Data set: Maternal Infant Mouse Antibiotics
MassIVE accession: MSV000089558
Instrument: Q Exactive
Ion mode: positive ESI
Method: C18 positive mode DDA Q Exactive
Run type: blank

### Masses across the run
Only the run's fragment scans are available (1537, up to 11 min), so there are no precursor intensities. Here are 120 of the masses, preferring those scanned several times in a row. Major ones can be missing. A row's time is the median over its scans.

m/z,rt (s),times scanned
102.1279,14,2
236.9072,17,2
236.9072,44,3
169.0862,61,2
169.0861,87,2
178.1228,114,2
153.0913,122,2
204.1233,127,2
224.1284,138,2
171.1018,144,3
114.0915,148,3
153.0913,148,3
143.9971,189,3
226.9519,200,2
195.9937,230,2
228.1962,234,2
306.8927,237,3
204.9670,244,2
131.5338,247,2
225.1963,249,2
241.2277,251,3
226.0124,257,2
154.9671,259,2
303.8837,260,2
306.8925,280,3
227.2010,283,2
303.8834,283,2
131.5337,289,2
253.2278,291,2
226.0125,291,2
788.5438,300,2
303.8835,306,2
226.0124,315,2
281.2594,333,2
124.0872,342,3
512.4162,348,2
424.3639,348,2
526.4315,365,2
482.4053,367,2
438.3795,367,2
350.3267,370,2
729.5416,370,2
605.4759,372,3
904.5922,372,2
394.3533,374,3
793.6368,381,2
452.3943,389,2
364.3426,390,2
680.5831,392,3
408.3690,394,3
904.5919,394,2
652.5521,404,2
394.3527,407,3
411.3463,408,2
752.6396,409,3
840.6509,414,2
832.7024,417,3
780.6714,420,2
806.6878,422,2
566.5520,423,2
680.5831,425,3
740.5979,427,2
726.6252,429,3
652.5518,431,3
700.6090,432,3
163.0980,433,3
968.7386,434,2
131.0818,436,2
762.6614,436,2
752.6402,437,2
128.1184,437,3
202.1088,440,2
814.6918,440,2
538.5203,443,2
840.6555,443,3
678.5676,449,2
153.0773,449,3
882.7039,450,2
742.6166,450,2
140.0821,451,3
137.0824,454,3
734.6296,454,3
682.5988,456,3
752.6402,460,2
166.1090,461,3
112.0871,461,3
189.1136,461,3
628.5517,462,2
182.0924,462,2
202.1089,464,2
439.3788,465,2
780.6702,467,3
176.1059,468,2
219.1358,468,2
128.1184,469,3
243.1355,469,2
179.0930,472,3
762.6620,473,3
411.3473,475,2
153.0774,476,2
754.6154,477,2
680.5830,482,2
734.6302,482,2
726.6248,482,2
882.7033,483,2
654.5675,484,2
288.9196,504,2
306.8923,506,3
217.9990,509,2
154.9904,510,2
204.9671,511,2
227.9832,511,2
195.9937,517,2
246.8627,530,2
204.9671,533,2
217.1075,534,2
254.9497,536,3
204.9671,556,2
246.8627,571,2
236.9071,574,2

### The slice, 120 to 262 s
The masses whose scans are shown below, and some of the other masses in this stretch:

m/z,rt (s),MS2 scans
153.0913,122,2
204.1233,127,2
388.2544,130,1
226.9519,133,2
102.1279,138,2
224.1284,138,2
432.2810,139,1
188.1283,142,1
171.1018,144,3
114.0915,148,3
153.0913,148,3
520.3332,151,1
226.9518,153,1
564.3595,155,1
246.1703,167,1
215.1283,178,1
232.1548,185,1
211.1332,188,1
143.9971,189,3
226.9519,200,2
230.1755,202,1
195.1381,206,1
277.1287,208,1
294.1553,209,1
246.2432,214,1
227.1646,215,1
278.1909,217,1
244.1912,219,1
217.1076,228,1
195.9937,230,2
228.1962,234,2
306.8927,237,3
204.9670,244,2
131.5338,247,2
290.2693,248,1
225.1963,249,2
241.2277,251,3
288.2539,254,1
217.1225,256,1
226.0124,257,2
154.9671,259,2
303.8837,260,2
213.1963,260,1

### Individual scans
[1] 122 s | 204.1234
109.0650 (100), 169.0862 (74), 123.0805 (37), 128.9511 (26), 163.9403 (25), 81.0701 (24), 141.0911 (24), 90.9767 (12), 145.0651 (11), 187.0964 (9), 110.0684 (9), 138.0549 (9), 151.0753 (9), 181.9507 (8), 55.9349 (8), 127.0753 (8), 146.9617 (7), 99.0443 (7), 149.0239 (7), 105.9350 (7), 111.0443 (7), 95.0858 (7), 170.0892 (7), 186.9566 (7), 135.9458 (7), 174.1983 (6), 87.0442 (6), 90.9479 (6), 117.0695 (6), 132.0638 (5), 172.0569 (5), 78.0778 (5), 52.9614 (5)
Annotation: Likely formula C9H14O4 ([M+NH4]+, ion C9H18NO4+). Confidence 0.95.
Annotated peaks:
81.0701: C6H9+
87.0442: C4H7O2+
95.0858: C7H11+
99.0443: C5H7O2+
109.0650: C7H9O+
111.0443: C6H7O2+
123.0805: C8H11O+
127.0753: C7H11O2+ loss of C2H7NO2
141.0911: C8H13O2+ loss of CH5NO2
151.0753: C9H11O2+ loss of 2 H2O + NH3
169.0862: C9H13O3+ loss of H2O + NH3
187.0964: C9H15O4+ loss of NH3

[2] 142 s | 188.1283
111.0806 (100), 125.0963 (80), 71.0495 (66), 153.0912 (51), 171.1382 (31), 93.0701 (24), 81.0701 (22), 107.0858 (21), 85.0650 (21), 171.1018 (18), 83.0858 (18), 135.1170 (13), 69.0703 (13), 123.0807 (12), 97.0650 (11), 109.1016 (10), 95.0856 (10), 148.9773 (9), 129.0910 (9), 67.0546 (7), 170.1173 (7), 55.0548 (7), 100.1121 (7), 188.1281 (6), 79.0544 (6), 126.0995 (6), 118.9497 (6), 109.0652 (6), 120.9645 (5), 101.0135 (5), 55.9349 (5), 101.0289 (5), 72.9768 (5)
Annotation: Likely formula C9H14O3 ([M+NH4]+, ion C9H18NO3+). Confidence 0.90.
Annotated peaks:
55.0548: C4H7+
67.0546: C5H7+
69.0703: C5H9+
71.0495: C4H7O+
79.0544: C6H7+
81.0701: C6H9+
83.0858: C6H11+
85.0650: C5H9O+
93.0701: C7H9+
95.0856: C7H11+ loss of C2H7NO3
97.0650: C6H9O+ loss of C3H9NO2
107.0858: C8H11+
109.0652: C7H9O+
109.1016: C8H13+ loss of CH5NO3
111.0806: C7H11O+ loss of C2H7NO2
123.0807: C8H11O+
125.0963: C8H13O+ loss of CH5NO2
129.0910: C7H13O2+ loss of C2H5NO
153.0912: C9H13O2+ loss of H2O + NH3
170.1173: C9H16NO2+ loss of H2O
171.1018: C9H15O3+ loss of NH3
188.1281: precursor

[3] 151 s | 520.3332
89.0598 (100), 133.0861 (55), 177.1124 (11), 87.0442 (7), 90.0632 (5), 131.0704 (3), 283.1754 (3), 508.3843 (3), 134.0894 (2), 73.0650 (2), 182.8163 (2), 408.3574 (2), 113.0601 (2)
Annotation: C22H46O12, seen as [M+NH4]+. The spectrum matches undecaethylene glycol, O(CCOCCOCCOCCO)CCOCCOCCOCCOCCOCCOCCO (MSI level 2).
Annotated peaks:
73.0650: C4H9O+
87.0442: C4H7O2+
89.0598: C4H9O2+ (piece *CCOCCO)
131.0704: C6H11O3+
133.0861: C6H13O3+ (piece *CCOCCOCCO)
177.1124: C8H17O4+ (piece *CCOCCOCCOCCO)

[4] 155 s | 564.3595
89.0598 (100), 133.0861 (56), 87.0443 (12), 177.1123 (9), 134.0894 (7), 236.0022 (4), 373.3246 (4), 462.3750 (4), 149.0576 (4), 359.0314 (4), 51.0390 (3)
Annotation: C24H50O13, seen as [M+NH4]+; assigned to dodecaethylene glycol, OCCOCCOCCOCCOCCOCCOCCOCCOCCOCCOCCOCCO. Confidence 0.95. Likely class: Organooxygen compounds.
Chance of each structure for C24H50O13 [M+NH4]+:
dodecaethylene glycol, OCCOCCOCCOCCOCCOCCOCCOCCOCCOCCOCCOCCO: 0.95
something else: 0.05
Annotated peaks:
87.0443: C4H7O2+
89.0598: C4H9O2+ (piece *CCOCCO)
133.0861: C6H13O3+ (piece *CCOCCOCCO)
177.1123: C8H17O4+ (piece *CCOCCOCCOCCO)

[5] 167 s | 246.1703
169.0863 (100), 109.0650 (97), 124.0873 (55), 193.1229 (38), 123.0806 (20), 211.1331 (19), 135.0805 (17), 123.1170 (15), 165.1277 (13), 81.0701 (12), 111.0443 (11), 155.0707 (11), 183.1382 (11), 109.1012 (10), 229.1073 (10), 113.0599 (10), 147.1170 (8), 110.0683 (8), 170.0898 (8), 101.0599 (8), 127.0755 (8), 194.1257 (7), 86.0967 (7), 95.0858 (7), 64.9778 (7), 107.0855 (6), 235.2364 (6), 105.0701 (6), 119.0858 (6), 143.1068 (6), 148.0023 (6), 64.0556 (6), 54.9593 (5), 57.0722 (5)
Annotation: Likely formula C12H20O4 ([M+NH4]+, ion C12H24NO4+). Confidence 0.94.
Annotated peaks:
81.0701: C6H9+
95.0858: C7H11+
101.0599: C5H9O2+
105.0701: C8H9+
107.0855: C8H11+
109.0650: C7H9O+
109.1012: C8H13+
111.0443: C6H7O2+
113.0599: C6H9O2+
119.0858: C9H11+
123.0806: C8H11O+
123.1170: C9H15+
127.0755: C7H11O2+
135.0805: C9H11O+
143.1068: C8H15O2+
147.1170: C11H15+
165.1277: C11H17O+
169.0863: C9H13O3+
183.1382: C11H19O2+ loss of CH5NO2
193.1229: C12H17O2+ loss of 2 H2O + NH3
211.1331: C12H19O3+ loss of H2O + NH3

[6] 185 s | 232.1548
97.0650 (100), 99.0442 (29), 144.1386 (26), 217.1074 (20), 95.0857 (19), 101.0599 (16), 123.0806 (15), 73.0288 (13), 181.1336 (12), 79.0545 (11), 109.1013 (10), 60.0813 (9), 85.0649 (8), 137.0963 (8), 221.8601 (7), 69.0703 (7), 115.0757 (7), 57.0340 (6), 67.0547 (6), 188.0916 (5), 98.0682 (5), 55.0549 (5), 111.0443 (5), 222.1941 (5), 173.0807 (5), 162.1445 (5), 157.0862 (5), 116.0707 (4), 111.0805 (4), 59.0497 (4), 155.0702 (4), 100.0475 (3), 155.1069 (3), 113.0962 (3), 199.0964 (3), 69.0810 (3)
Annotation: Composition C11H22NO4+; not identified further. Confidence 1.00.
Annotated peaks:
55.0549: C4H7+
57.0340: C3H5O+
67.0547: C5H7+
69.0703: C5H9+
73.0288: C3H5O2+
79.0545: C6H7+
85.0649: C5H9O+
95.0857: C7H11+
97.0650: C6H9O+
99.0442: C5H7O2+
101.0599: C5H9O2+
109.1013: C8H13+
111.0443: C6H7O2+
115.0757: C6H11O2+
123.0806: C8H11O+
137.0963: C9H13O+
157.0862: C8H13O3+ loss of C3H9NO
173.0807: C8H13O4+ loss of C3H9N
188.0916: C8H14NO4+ loss of C3H8

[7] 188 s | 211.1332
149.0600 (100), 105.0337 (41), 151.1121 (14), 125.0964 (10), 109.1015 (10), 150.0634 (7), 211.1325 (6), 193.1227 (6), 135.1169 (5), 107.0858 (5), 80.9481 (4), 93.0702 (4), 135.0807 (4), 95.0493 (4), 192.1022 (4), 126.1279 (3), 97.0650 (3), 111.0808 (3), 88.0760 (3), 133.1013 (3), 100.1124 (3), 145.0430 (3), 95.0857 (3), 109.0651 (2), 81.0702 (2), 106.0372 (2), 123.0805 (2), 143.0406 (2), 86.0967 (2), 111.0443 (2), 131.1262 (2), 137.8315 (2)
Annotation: Composition C12H19O3+; not identified further. Confidence 1.00.
Annotated peaks:
93.0702: C7H9+
95.0493: C6H7O+
105.0337: C7H5O+
107.0858: C8H11+
109.1015: C8H13+
125.0964: C8H13O+ loss of C4H6O2
135.0807: C9H11O+ loss of C3H8O2
135.1169: C10H15+ loss of C2H4O3
149.0600: C9H9O2+
151.1121: C10H15O+ loss of C2H4O2
193.1227: C12H17O2+ loss of H2O
211.1325: precursor

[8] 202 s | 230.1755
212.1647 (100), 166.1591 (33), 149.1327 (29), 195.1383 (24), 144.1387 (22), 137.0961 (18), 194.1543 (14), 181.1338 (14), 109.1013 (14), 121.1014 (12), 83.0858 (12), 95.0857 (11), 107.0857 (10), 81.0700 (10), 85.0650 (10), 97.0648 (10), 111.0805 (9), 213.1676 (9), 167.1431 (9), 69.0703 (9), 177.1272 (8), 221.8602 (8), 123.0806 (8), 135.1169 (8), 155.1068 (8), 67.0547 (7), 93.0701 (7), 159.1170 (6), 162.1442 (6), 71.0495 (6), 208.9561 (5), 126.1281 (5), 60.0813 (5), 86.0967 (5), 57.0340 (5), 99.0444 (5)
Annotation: Composition C12H24NO3+; not identified further. Confidence 0.99.
Annotated peaks:
57.0340: C3H5O+
60.0813: C3H10N+
67.0547: C5H7+
69.0703: C5H9+
71.0495: C4H7O+
81.0700: C6H9+
83.0858: C6H11+
85.0650: C5H9O+
86.0967: C5H12N+
93.0701: C7H9+
95.0857: C7H11+
97.0648: C6H9O+
99.0444: C5H7O2+
107.0857: C8H11+
109.1013: C8H13+
111.0805: C7H11O+
121.1014: C9H13+
123.0806: C8H11O+
126.1281: C8H16N+
135.1169: C10H15+
137.0961: C9H13O+
144.1387: C8H18NO+ loss of C4H6O2
149.1327: C11H17+
155.1068: C9H15O2+ loss of C3H9NO
159.1170: C12H15+
166.1591: C11H20N+ loss of CH2O2 + H2O
167.1431: C11H19O+ loss of CH5NO2
177.1272: C12H17O+ loss of 2 H2O + NH3
194.1543: C12H20NO+ loss of 2 H2O
195.1383: C12H19O2+ loss of H2O + NH3
212.1647: C12H22NO2+ loss of H2O

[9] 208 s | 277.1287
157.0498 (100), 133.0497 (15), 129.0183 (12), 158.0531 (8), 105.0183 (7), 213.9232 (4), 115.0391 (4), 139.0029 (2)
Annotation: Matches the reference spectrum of Triethyl citrate. Formula C12H20O7, ion [M+H]+, structure OC(CC(=O)OCC)(CC(=O)OCC)C(=O)OCC. Class: Organic acids and derivatives / Carboxylic acids and derivatives.
Annotated peaks:
105.0183: C3H5O4+
115.0391: C5H7O3+
129.0183: C5H5O4+
133.0497: C5H9O4+
157.0498: C7H9O4+

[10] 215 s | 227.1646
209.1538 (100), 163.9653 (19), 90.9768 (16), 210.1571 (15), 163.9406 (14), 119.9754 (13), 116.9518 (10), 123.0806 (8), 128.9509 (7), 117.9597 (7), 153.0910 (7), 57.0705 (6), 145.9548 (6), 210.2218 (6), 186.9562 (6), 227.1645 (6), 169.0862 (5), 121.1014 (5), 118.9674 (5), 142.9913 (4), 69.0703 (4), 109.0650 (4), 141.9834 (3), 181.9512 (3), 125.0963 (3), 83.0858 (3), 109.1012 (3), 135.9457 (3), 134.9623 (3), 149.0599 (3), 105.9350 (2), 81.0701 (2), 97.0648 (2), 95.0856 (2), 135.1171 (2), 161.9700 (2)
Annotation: Likely formula C13H22O3 ([M+H]+, ion C13H23O3+). Confidence 0.91.
Annotated peaks:
57.0705: C4H9+
121.1014: C9H13+
123.0806: C8H11O+
153.0910: C9H13O2+ loss of C4H10O
169.0862: C9H13O3+ loss of C4H10
209.1538: C13H21O2+ loss of H2O
227.1645: precursor

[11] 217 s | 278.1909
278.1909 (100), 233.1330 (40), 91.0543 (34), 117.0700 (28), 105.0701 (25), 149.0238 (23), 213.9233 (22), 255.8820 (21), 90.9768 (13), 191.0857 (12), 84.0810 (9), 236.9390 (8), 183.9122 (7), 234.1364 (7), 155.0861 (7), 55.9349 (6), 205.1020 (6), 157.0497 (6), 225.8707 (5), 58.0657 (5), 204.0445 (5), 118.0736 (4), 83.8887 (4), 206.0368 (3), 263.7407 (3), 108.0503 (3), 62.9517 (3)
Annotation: Composition C20H24N+; not identified further. Confidence 1.00. Likely class: Dibenzocycloheptenes.
Annotated peaks:
58.0657: C3H8N+
84.0810: C5H10N+
91.0543: C7H7+
105.0701: C8H9+
117.0700: C9H9+
155.0861: C12H11+
191.0857: C15H11+ loss of C5H13N
205.1020: C16H13+ loss of C4H11N
233.1330: C18H17+ loss of C2H7N
278.1909: precursor

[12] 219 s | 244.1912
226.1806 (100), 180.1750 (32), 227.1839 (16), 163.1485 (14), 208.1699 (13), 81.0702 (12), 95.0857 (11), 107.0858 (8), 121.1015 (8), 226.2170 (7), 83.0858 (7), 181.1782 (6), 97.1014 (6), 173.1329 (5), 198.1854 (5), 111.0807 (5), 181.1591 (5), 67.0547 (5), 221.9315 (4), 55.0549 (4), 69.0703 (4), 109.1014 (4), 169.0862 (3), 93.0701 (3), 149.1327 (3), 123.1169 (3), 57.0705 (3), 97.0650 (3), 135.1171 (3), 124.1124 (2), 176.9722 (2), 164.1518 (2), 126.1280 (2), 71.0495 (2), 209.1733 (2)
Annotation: Likely formula C13H25NO3 ([M+H]+, ion C13H26NO3+). Confidence 0.97. Likely class: Fatty Acyls.
Chance of each structure for C13H25NO3 [M+H]+:
13-amino-13-oxotridecanoic acid, NC(=O)CCCCCCCCCCCC(=O)O (in silico): 0.21
something else: 0.79
Annotated peaks:
67.0547: C5H7+
81.0702: C6H9+
83.0858: C6H11+
95.0857: C7H11+
97.1014: C7H13+
107.0858: C8H11+
111.0807: C7H11O+
121.1015: C9H13+
163.1485: C12H19+
173.1329: C13H17+
180.1750: C12H22N+ loss of CH2O2 + H2O
181.1591: C12H21O+ loss of CH5NO2
198.1854: C12H24NO+ loss of CH2O2
208.1699: C13H22NO+ loss of 2 H2O
226.1806: C13H24NO2+ loss of H2O

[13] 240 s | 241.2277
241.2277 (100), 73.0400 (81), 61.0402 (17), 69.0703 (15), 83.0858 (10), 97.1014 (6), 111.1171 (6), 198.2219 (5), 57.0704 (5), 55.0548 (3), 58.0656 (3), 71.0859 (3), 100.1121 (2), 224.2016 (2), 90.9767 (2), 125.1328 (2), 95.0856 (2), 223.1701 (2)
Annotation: Likely formula C14H28N2O ([M+H]+, ion C14H29N2O+). Confidence 0.89.
Chance of each structure for C14H28N2O [M+H]+:
4-undecylimidazolidin-2-one, CCCCCCCCCCCC1CNC(=O)N1: 0.08
5,5-dipentyl-1,3-diazinan-2-one, CCCCCC1(CCCCC)CNC(=O)NC1: 0.07
4,5,6-tri(propan-2-yl)-1,3-diazepan-2-one, CC(C)C1CNC(=O)NC(C(C)C)C1C(C)C: 0.04
CCCCCC1(CCCCC)CCNC(=O)N1 (in silico): 0.03
something else: 0.78
Annotated peaks:
57.0704: C4H9+
69.0703: C5H9+
73.0400: C2H5N2O+
83.0858: C6H11+
97.1014: C7H13+
111.1171: C8H15+
198.2219: C13H28N+ loss of HNCO
241.2277: precursor

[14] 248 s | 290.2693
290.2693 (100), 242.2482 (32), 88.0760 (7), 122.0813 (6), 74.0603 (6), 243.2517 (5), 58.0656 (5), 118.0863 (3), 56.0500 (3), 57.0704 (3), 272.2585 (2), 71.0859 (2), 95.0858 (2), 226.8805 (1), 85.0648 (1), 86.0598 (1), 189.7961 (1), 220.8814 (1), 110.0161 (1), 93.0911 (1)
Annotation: Likely formula C16H35NO3 ([M+H]+, ion C16H36NO3+). Confidence 0.90. Likely class: Organonitrogen compounds.
Chance of each structure for C16H35NO3 [M+H]+:
N,N-bis(2-hydroxyethyl)dodecan-1-amine oxide, CCCCCCCCCCCC[N+]([O-])(CCO)CCO: 0.49
something else: 0.51
Annotated peaks:
56.0500: C3H6N+
57.0704: C4H9+
58.0656: C3H8N+
71.0859: C5H11+
74.0603: C3H8NO+
88.0760: C4H10NO+
95.0858: C7H11+
118.0863: C5H12NO2+
122.0813: C4H12NO3+
242.2482: C15H32NO+ loss of CH4O2
272.2585: C16H34NO2+ loss of H2O
290.2693: precursor

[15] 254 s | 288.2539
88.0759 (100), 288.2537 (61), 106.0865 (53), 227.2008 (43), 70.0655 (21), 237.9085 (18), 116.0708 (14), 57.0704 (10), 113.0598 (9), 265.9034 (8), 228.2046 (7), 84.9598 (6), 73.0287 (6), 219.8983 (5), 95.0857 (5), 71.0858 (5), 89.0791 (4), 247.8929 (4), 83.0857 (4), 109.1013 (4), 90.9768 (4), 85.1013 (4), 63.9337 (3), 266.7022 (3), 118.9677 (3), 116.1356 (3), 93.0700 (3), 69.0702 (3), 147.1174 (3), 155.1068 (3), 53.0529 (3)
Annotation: Level 3: C16H33NO3 | [M+H]+ | Lauryl diethanolamide or isomer | CCCCCCCCCCCC(=O)N(CCO)CCO Branching and double-bond position are not determined by this spectrum.
Annotated peaks:
57.0704: C4H9+
69.0702: C5H9+
70.0655: C4H8N+
71.0858: C5H11+
73.0287: C3H5O2+
83.0857: C6H11+
85.1013: C6H13+
88.0759: C4H10NO+
95.0857: C7H11+
106.0865: C4H12NO2+
109.1013: C8H13+
227.2008: C14H27O2+ loss of C2H7NO
288.2537: precursor

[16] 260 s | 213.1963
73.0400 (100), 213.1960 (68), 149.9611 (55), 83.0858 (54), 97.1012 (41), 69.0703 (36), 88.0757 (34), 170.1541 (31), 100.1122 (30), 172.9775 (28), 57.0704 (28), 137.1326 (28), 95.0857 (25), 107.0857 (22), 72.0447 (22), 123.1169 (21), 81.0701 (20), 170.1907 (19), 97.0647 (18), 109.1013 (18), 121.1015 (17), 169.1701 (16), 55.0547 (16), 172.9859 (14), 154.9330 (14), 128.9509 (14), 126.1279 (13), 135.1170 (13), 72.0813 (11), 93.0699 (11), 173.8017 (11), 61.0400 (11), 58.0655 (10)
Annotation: Likely formula C12H24N2O ([M+H]+, ion C12H25N2O+). Confidence 0.96.
Annotated peaks:
55.0547: C4H7+
57.0704: C4H9+
58.0655: C3H8N+
69.0703: C5H9+
72.0447: C3H6NO+
72.0813: C4H10N+
73.0400: C2H5N2O+
81.0701: C6H9+
83.0858: C6H11+
88.0757: C4H10NO+
93.0699: C7H9+
95.0857: C7H11+
97.0647: C6H9O+
97.1012: C7H13+
100.1122: C6H14N+
107.0857: C8H11+
109.1013: C8H13+
121.1015: C9H13+
123.1169: C9H15+ loss of C3H10N2O
126.1279: C8H16N+ loss of C4H9NO
135.1170: C10H15+
137.1326: C10H17+ loss of C2H8N2O
169.1701: C10H21N2+ loss of C2H4O
170.1541: C10H20NO+ loss of C2H5N
170.1907: C11H24N+ loss of HNCO
213.1960: precursor

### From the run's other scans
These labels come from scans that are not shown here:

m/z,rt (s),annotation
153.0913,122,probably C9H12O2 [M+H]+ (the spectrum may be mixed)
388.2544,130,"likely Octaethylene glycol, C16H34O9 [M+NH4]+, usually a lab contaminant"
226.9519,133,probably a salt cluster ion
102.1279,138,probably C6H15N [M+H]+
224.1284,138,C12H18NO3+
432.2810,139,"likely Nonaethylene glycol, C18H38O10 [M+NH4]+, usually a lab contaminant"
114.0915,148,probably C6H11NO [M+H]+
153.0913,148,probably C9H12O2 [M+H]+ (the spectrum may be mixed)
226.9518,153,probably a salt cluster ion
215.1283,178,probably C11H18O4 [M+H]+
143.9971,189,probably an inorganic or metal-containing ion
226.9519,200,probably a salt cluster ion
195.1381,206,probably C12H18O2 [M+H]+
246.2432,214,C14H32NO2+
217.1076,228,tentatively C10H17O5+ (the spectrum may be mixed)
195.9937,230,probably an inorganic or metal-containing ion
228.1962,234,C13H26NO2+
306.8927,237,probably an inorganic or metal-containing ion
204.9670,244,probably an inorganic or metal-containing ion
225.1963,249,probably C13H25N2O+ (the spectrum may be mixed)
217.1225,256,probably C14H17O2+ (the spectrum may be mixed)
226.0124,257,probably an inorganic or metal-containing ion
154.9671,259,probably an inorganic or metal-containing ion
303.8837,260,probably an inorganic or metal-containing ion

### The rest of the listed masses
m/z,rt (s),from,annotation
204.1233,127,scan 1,probably C9H14O4 [M+NH4]+
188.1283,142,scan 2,probably C9H14O3 [M+NH4]+
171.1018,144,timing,probably [M+H]+ of the molecule that gives 188.1283 (C9H14O3)
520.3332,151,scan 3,"putatively undecaethylene glycol, C22H46O12 [M+NH4]+, usually a lab contaminant"
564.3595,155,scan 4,"dodecaethylene glycol, C24H50O13 [M+NH4]+, usually a lab contaminant"
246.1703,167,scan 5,probably C12H20O4 [M+NH4]+
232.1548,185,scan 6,C11H22NO4+
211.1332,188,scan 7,C12H19O3+
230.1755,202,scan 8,C12H24NO3+
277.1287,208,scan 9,"putatively Triethyl citrate, C12H20O7 [M+H]+, usually a lab contaminant"
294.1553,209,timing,"probably [M+NH4]+ of the molecule that gives 277.1287 (putatively Triethyl citrate), usually a lab contaminant"
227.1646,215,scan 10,probably C13H22O3 [M+H]+
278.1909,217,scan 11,C20H24N+
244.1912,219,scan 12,probably C13H25NO3 [M+H]+
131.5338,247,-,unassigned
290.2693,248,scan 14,probably C16H35NO3 [M+H]+
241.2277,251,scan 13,probably C14H28N2O [M+H]+
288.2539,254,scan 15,"tentatively Lauryl diethanolamide or an isomer, C16H33NO3 [M+H]+, usually a lab contaminant"
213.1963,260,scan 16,probably C12H24N2O [M+H]+

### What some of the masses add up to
- At 142 s, 2 masses probably come from one molecule, C9H14O3: 188.1283 [M+NH4]+ and 171.1018 [M+H]+.
- At 208 s, 2 masses probably come from one molecule, putatively Triethyl citrate (C12H20O7), usually a lab contaminant: 277.1287 [M+H]+ and 294.1553 [M+NH4]+.